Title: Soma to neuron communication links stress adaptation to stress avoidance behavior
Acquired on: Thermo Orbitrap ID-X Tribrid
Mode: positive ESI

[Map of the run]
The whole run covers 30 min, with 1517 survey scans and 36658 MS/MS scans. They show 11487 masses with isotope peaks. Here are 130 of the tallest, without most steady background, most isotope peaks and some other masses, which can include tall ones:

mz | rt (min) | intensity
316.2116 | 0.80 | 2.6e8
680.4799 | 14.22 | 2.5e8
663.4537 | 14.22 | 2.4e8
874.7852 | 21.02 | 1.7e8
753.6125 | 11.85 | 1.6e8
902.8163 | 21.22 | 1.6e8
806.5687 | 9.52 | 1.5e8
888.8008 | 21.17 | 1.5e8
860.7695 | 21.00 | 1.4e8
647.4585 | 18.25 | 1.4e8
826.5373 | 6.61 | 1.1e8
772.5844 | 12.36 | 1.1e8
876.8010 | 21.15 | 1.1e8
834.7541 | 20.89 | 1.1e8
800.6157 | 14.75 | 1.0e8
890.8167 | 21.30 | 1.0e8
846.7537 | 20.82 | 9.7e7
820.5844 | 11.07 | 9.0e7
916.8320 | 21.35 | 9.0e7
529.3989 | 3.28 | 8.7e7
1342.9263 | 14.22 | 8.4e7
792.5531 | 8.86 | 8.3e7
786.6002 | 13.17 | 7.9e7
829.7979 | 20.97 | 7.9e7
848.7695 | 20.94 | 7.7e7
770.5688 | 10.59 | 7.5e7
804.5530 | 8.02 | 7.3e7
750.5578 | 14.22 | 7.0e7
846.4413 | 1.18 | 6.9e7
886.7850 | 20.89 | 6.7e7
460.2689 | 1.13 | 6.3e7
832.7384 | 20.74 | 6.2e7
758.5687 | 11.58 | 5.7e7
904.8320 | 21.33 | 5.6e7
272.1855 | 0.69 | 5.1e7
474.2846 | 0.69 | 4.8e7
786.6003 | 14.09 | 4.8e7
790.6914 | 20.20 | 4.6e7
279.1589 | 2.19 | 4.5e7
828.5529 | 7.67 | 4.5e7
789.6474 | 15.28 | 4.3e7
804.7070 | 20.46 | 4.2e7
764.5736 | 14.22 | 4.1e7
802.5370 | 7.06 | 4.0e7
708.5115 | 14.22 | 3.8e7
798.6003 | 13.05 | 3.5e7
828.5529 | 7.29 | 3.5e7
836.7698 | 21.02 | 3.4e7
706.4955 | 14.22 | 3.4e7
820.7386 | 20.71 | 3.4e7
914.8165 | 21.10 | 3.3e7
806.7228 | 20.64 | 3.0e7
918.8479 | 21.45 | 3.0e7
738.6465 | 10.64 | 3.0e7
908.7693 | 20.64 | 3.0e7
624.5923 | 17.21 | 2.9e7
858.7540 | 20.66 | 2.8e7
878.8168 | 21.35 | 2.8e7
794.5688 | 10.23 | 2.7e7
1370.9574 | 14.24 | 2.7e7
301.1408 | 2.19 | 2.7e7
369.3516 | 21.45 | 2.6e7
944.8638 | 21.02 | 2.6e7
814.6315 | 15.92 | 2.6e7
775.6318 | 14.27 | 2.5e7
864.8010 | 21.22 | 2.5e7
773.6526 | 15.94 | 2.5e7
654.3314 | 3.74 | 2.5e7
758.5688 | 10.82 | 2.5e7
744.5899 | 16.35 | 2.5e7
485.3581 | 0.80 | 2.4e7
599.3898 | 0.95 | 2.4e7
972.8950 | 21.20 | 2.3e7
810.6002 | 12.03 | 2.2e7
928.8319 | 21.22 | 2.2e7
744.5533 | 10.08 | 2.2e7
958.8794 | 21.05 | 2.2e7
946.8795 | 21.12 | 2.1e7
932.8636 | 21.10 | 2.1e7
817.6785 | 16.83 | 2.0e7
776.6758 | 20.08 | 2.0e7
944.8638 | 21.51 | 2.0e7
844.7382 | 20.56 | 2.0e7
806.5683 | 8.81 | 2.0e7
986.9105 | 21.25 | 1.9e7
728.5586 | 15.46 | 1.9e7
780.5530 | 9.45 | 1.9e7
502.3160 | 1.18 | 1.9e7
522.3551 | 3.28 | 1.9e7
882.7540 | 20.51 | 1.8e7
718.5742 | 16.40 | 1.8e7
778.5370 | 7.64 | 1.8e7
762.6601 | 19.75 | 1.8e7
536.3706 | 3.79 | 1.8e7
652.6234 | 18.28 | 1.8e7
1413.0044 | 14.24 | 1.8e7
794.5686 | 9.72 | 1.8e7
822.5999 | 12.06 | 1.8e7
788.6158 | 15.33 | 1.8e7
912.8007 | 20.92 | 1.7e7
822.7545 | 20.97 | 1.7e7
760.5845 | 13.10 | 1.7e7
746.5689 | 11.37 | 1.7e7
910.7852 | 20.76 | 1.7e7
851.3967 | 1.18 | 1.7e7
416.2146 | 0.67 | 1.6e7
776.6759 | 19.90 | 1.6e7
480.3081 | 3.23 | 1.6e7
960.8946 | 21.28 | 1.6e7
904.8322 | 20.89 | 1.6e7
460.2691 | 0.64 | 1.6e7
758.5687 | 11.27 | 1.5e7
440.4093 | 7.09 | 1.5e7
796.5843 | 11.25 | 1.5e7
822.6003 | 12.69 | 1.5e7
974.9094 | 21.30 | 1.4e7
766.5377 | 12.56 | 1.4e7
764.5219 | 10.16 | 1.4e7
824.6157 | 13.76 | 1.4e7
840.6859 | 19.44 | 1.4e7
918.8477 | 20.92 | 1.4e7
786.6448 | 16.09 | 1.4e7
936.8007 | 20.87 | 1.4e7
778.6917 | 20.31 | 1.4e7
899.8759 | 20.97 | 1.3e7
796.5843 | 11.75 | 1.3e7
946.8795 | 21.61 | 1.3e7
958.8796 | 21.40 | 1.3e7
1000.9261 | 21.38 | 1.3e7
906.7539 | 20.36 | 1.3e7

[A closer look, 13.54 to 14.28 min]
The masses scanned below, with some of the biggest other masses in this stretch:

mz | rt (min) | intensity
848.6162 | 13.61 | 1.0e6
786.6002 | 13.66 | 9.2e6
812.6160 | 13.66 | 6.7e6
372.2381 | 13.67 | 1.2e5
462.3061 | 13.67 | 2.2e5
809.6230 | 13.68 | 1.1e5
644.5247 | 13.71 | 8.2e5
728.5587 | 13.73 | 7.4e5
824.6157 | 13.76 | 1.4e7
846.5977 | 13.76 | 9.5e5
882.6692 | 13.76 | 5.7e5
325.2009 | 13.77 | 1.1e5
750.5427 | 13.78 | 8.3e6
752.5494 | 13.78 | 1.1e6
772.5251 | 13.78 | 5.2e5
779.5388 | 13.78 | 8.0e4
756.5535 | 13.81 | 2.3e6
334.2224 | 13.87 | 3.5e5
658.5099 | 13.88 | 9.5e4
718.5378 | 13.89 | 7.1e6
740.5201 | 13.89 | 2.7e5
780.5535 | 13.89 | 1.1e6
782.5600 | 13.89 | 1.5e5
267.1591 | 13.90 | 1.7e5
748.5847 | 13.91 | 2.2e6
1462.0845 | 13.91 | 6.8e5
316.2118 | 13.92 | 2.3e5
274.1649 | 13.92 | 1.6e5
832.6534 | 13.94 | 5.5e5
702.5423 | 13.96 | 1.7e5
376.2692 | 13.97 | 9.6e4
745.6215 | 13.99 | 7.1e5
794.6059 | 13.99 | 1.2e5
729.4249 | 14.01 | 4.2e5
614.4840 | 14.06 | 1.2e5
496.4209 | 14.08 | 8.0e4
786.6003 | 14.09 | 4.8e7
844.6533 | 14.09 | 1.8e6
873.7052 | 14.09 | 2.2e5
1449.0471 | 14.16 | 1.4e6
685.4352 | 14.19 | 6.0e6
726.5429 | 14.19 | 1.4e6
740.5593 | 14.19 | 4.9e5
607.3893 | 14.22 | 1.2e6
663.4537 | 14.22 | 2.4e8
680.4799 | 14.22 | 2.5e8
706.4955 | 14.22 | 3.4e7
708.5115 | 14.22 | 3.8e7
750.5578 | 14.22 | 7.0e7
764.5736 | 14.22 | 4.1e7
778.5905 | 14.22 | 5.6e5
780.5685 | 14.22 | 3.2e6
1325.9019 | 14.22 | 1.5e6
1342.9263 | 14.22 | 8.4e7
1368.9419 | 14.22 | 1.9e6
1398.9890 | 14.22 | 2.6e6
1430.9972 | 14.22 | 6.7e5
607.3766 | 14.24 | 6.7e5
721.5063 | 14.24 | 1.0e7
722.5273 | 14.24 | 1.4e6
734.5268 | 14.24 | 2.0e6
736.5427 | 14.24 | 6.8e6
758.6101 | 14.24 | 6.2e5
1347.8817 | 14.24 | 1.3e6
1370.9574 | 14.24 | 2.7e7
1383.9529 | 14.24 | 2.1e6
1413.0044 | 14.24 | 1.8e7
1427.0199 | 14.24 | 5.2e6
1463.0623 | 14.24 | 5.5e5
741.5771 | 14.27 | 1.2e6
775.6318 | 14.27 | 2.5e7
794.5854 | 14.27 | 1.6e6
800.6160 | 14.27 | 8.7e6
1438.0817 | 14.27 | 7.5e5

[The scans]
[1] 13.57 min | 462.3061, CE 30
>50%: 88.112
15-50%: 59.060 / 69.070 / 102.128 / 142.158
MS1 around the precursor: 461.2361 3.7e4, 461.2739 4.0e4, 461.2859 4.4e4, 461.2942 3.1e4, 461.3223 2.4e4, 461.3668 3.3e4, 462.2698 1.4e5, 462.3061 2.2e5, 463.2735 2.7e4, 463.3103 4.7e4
Fragments with one fitting formula: 102.128 C6H16N+, 88.112 C5H14N+, 59.060 C2H7N2+. No confident formula. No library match.

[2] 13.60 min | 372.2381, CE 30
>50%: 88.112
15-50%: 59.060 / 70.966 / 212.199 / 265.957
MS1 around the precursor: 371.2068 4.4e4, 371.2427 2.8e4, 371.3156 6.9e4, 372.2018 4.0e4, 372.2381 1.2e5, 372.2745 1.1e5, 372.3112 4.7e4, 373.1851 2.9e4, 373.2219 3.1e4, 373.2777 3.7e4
Fragments with one fitting formula: 88.112 C5H14N+, 59.060 C2H7N2+. No confident formula. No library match. The spectrum may be mixed.

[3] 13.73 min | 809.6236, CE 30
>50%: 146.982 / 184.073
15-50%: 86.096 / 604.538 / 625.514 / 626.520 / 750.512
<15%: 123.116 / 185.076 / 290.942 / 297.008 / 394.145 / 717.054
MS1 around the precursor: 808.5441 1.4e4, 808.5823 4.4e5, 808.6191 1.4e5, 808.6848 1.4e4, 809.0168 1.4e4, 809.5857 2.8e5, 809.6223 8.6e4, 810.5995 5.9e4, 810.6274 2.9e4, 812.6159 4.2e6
Fragments with one fitting formula: 123.116 C9H15+, 86.096 C5H12N+. No confident formula. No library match. The spectrum may be mixed.

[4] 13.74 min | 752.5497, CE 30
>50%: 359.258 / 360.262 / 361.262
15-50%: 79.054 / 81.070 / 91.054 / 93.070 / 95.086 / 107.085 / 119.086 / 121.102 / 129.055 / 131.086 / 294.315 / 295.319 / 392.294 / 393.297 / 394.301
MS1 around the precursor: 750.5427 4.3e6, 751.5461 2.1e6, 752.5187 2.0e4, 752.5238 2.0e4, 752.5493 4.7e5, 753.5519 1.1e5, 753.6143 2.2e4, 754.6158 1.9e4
Fragments with one fitting formula: 131.086 C10H11+, 129.055 C6H9O3+, 119.086 C9H11+, 107.085 C8H11+, 95.086 C7H11+, 93.070 C7H9+, 91.054 C7H7+, 81.070 C6H9+, 79.054 C6H7+. Commonly read as 91.054 (benzyl or tropylium), though other structures fit. No confident formula. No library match.

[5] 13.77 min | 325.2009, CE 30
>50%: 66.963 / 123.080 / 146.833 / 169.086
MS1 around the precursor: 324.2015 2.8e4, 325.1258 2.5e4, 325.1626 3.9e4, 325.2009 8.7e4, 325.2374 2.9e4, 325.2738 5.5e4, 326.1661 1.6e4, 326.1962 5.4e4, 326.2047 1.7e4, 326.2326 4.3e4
Tentative composition C18H29O5+. Confidence 0.54. The spectrum may be mixed.
Annotated peaks:
  169.086 = C9H13O3+ (C9H16O2 lost)
  123.080 = C8H11O+

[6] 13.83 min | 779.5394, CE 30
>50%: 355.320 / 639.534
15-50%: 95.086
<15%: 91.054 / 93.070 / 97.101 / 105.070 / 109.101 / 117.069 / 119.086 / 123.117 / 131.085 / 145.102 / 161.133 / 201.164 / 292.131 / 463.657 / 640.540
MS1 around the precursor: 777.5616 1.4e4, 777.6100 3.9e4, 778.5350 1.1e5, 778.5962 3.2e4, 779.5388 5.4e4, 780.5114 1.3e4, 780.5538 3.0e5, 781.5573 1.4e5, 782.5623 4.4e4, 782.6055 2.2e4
Tentative composition C42H78NNaO8P+.

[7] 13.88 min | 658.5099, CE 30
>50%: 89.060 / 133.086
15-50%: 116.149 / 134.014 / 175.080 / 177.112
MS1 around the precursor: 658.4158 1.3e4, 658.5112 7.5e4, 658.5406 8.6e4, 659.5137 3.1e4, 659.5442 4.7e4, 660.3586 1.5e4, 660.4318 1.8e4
Likely formula C33H68O11 ([M+NH4]+, ion C33H72NO11+). Confidence 0.92.
Annotated peaks:
  177.112 = C8H17O4+
  133.086 = C6H13O3+
  89.060 = C4H9O2+

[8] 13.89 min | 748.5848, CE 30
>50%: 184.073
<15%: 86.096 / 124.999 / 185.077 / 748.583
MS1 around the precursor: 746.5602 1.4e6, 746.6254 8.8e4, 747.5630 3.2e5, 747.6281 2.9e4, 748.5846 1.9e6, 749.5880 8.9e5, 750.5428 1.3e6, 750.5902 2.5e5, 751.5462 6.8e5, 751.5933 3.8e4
Likely formula C41H82NO8P ([M+H]+, ion C41H83NO8P+). Confidence 0.99.
Annotated peaks:
  748.583 = precursor
  184.073 = C5H15NO4P+

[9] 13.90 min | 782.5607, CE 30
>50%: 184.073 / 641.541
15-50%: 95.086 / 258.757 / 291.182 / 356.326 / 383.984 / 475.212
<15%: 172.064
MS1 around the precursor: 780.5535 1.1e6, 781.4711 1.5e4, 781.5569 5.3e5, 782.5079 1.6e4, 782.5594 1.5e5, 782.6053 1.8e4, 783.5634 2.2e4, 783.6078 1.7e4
Tentative composition C44H79NO8P+. What was isolated is the M+2 isotope of that ion. Confidence 0.51.

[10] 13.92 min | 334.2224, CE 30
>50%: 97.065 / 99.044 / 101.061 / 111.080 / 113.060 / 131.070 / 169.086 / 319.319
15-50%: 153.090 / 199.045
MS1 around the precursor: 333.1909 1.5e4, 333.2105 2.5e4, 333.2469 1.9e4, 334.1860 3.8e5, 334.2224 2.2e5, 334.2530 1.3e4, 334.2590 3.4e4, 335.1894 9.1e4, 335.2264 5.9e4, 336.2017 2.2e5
Likely formula C16H28O6 ([M+NH4]+, ion C16H32NO6+). Confidence 0.72. The spectrum may be mixed.
Annotated peaks:
  169.086 = C9H13O3+
  153.090 = C9H13O2+
  131.070 = C6H11O3+
  113.060 = C6H9O2+
  111.080 = C7H11O+
  101.061 = C5H9O2+
  99.044 = C5H7O2+
  97.065 = C6H9O+

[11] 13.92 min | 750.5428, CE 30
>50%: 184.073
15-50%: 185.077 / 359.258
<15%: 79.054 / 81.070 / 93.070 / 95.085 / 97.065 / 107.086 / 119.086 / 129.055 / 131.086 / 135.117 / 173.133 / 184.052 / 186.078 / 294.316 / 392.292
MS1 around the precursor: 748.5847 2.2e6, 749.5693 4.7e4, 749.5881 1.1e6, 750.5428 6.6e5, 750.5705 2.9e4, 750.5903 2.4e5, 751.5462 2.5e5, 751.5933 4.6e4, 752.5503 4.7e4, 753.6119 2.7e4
Tentative composition C43H77NO7P+. Confidence 0.82.
Annotated peaks:
  392.292 = C20H43NO4P+
  359.258 = C23H35O3+
  184.073 = C5H15NO4P+
  119.086 = C9H11+
  95.085 = C7H11+

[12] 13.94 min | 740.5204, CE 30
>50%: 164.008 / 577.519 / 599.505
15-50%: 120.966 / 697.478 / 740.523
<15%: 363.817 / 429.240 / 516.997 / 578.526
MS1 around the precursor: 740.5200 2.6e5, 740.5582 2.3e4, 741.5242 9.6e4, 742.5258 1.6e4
Likely formula C39H76NO8P ([M+Na]+, ion C39H76NNaO8P+). Confidence 0.92.
Annotated peaks:
  740.523 = precursor
  697.478 = C37H71NaO8P+ (C2H5N lost)
  577.519 = C37H69O4+ (C2H7NNaO4P lost)
  429.240 = C22H38O6P+
  164.008 = C2H8NNaO4P+

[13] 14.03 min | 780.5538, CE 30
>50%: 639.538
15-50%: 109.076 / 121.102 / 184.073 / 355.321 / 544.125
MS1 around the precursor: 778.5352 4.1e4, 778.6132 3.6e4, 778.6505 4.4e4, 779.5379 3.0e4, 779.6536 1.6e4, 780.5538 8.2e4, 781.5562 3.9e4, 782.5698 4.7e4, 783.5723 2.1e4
Composition C44H79NO8P+; not identified further. A better scan would help confirm this.

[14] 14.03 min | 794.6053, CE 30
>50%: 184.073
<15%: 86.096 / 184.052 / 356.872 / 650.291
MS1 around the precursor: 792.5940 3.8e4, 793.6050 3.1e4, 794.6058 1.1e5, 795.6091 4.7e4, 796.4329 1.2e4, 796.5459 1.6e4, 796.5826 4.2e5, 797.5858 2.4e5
Lipid: PC O-38:5 (C46H84NO7P, [M+H]+).
Annotated peaks:
  184.073 = C5H15NO4P+
  86.096 = C5H12N+

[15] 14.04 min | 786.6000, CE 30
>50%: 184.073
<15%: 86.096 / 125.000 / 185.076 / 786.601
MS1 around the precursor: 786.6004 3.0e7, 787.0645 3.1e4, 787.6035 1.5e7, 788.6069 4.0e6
Composition C44H85NO8P+; not identified further. Confidence 1.00.
Annotated peaks:
  786.601 = precursor
  184.073 = C5H15NO4P+

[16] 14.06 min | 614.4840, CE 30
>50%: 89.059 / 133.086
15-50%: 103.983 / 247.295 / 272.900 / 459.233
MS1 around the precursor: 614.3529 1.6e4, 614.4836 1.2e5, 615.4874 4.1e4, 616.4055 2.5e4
Tentative composition C31H68NO10+. Confidence 0.57.
Chance of each structure for C31H64O10 [M+NH4]+:
  CCCCCCCCCCCCCOCCOCCOCCOCCOCCOCCOCCOCCOCCO: 0.16
  something else: 0.84
Annotated peaks:
  133.086 = C6H13O3+
  89.059 = C4H9O2+

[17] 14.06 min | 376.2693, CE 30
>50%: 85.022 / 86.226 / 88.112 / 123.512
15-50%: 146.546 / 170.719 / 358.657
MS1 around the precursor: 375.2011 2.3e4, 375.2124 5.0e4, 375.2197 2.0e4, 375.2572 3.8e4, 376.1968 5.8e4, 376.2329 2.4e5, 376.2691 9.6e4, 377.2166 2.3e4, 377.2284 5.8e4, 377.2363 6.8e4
Composition C19H38NO6+; not identified further. A better scan would help confirm this. Much of the strong signal is not assigned to this ion. The spectrum may be mixed.

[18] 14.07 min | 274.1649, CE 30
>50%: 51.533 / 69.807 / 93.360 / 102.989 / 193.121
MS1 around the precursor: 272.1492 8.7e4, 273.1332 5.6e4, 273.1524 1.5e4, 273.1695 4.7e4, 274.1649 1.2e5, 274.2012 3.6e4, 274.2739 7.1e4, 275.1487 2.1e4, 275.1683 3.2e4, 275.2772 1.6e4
Tentative composition C13H24NO5+. A better scan would help confirm this.

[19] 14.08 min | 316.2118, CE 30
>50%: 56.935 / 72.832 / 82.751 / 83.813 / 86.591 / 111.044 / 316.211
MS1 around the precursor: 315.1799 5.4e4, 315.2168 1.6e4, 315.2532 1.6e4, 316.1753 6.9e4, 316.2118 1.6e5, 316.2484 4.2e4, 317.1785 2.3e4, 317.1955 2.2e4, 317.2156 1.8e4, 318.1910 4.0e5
Composition C16H30NO5+; not identified further. A better scan would help confirm this. Much of the strong signal is not assigned to this ion.

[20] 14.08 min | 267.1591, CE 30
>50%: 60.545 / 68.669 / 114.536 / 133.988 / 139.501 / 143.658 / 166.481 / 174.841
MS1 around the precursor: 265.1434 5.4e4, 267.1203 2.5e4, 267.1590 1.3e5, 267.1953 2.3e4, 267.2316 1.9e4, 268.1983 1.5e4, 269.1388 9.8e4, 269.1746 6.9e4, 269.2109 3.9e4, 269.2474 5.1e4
Tentative composition C15H23O4+. A better scan would help confirm this. Much of the strong signal is not assigned to this ion.

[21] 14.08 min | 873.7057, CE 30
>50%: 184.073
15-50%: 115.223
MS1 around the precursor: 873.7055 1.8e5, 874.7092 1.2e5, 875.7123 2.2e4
Tentative composition C49H98N2O8P+.
Annotated peaks:
  184.073 = C5H15NO4P+

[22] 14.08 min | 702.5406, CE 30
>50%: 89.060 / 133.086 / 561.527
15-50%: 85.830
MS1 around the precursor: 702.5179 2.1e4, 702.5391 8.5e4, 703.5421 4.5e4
Tentative composition C39H77NO7P+. A better scan would help confirm this. Confidence 0.77.

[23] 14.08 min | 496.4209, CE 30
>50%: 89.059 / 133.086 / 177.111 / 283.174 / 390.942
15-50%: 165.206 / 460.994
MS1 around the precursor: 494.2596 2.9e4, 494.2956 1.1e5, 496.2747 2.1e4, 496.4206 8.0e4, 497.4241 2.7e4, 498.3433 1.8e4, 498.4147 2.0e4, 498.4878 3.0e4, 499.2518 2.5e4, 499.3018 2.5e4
Likely formula C26H54O7 ([M+NH4]+, ion C26H58NO7+). A better scan would help confirm this. Confidence 0.90.
Chance of each structure for C26H54O7 [M+NH4]+:
  3,6,9,12,15,18-Hexaoxadotriacontan-1-ol, CCCCCCCCCCCCCCOCCOCCOCCOCCOCCOCCO: 0.34
  something else: 0.66
Annotated peaks:
  283.174 = C12H27O7+

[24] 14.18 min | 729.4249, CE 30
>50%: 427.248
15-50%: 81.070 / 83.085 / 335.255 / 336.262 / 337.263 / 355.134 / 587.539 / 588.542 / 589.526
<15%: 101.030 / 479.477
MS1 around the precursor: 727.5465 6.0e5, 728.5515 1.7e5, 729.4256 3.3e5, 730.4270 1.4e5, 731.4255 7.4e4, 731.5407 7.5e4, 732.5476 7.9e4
Fragments with one fitting formula: 83.085 C6H11+, 81.070 C6H9+. No confident formula. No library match.

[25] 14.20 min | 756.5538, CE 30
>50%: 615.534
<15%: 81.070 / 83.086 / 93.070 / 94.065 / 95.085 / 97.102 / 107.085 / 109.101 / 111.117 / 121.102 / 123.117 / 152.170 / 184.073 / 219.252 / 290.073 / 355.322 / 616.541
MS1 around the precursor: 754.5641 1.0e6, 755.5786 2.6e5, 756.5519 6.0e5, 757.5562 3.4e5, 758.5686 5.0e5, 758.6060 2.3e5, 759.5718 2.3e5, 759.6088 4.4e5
Composition C42H79NO8P+; not identified further. Confidence 1.00.
Annotated peaks:
  616.541 = C36H75NO4P+ (C6H4O4 lost)
  615.534 = C40H71O4+ (C2H8NO4P lost)
  184.073 = C5H15NO4P+
  123.117 = C9H15+
  121.102 = C9H13+
  111.117 = C8H15+
  109.101 = C8H13+
  97.102 = C7H13+
  95.085 = C7H11+
  94.065 = C6H8N+
  93.070 = C7H9+
  83.086 = C6H11+
  81.070 = C6H9+

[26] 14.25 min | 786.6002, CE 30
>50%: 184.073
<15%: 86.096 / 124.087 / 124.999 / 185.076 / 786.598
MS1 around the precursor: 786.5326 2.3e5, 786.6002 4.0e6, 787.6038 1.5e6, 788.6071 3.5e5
Lipid: PC 36:2 (C44H84NO8P, [M+H]+).
Annotated peaks:
  786.598 = precursor
  184.073 = C5H15NO4P+

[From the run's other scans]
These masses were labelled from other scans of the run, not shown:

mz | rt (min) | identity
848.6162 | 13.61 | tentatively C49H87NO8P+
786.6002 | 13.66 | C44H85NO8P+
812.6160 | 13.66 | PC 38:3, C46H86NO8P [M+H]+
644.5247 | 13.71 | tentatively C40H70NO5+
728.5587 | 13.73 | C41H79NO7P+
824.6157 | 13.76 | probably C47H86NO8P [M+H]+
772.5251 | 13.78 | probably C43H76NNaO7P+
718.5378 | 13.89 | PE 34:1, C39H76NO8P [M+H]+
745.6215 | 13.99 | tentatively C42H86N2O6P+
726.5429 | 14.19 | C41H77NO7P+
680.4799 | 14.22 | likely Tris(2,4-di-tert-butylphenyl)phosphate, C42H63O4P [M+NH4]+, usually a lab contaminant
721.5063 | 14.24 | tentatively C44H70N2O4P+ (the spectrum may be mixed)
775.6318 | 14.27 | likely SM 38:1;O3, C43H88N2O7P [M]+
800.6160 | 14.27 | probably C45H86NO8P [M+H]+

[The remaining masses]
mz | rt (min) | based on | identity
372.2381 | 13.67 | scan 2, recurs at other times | not assigned (perhaps background, or a peak's tail)
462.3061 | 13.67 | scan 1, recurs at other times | not assigned (perhaps background, or a peak's tail)
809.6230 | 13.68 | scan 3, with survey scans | probably an isotope peak of 808.6195
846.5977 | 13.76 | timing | probably [M+Na]+ of the molecule that gives 824.6157 (C47H86NO8P)
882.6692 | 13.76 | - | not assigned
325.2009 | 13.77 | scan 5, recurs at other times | tentatively C18H29O5+ (the spectrum may be mixed) (perhaps background, or a peak's tail)
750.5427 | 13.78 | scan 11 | tentatively C43H77NO7P+
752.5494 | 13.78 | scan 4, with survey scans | probably an isotope peak of 750.5427
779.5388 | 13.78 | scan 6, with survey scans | probably an isotope peak of 778.5353
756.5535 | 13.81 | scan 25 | C42H79NO8P+
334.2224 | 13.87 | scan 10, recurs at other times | probably C16H28O6 [M+NH4]+ (the spectrum may be mixed) (perhaps background, or a peak's tail)
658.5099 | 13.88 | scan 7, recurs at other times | probably C33H68O11 [M+NH4]+ (perhaps background, or a peak's tail)
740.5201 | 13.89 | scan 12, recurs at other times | probably C39H76NO8P [M+Na]+ (perhaps background, or a peak's tail)
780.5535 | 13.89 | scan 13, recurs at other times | probably C44H79NO8P+ (perhaps background, or a peak's tail)
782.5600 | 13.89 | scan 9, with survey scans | probably an isotope peak of 780.5535
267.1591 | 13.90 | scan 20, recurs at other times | tentatively C15H23O4+ (the spectrum may be mixed) (perhaps background, or a peak's tail)
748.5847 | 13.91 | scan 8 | probably C41H82NO8P [M+H]+
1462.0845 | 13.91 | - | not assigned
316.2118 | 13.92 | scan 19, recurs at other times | probably C16H30NO5+ (the spectrum may be mixed) (perhaps background, or a peak's tail)
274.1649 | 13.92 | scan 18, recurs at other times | tentatively C13H24NO5+ (perhaps background, or a peak's tail)
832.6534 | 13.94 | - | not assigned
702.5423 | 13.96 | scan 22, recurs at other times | tentatively C39H77NO7P+ (perhaps background, or a peak's tail)
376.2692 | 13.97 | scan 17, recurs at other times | probably C19H38NO6+ (the spectrum may be mixed) (perhaps background, or a peak's tail)
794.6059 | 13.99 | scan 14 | PC O-38:5, C46H84NO7P [M+H]+
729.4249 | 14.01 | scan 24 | not assigned
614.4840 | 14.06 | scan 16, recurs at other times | tentatively C31H68NO10+ (perhaps background, or a peak's tail)
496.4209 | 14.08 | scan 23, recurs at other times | probably C26H54O7 [M+NH4]+ (perhaps background, or a peak's tail)
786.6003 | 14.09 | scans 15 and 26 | PC 36:2, C44H84NO8P [M+H]+
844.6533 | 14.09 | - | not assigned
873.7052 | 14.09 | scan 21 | tentatively C49H98N2O8P+
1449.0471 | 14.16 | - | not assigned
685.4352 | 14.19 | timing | probably [M+Na]+ of the molecule that gives 680.4799 (likely Tris(2,4-di-tert-butylphenyl)phosphate), usually a lab contaminant
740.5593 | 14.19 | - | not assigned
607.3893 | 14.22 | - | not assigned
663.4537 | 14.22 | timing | probably [M+H]+ of the molecule that gives 680.4799 (likely Tris(2,4-di-tert-butylphenyl)phosphate), usually a lab contaminant
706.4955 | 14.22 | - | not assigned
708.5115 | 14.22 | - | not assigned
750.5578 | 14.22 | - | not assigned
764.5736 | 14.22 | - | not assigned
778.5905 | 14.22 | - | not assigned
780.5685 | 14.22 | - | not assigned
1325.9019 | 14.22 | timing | probably [2M+H]+ of the molecule that gives 680.4799 (likely Tris(2,4-di-tert-butylphenyl)phosphate), usually a lab contaminant
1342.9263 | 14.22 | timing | probably [2M+NH4]+ of the molecule that gives 680.4799 (likely Tris(2,4-di-tert-butylphenyl)phosphate), usually a lab contaminant
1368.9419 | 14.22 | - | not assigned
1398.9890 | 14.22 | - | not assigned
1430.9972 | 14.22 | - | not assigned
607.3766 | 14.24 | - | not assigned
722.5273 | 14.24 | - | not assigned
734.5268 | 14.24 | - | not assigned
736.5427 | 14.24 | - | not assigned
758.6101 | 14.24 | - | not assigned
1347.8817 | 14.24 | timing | probably [2M+Na]+ of the molecule that gives 680.4799 (likely Tris(2,4-di-tert-butylphenyl)phosphate), usually a lab contaminant
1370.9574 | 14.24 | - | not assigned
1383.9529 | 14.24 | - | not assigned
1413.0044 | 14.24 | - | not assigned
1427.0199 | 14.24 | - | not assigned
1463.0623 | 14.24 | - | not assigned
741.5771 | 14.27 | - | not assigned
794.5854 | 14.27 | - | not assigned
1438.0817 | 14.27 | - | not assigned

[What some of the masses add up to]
- At 13.76 min, 2 masses probably come from one molecule, C47H86NO8P: 824.6157 [M+H]+ and 846.5977 [M+Na]+.
- At 14.22 min, 6 masses probably come from one molecule, likely Tris(2,4-di-tert-butylphenyl)phosphate (C42H63O4P), usually a lab contaminant: 680.4799 [M+NH4]+, 663.4537 [M+H]+, 685.4352 [M+Na]+, 1325.9019 [2M+H]+, 1347.8817 [2M+Na]+ and 1342.9263 [2M+NH4]+.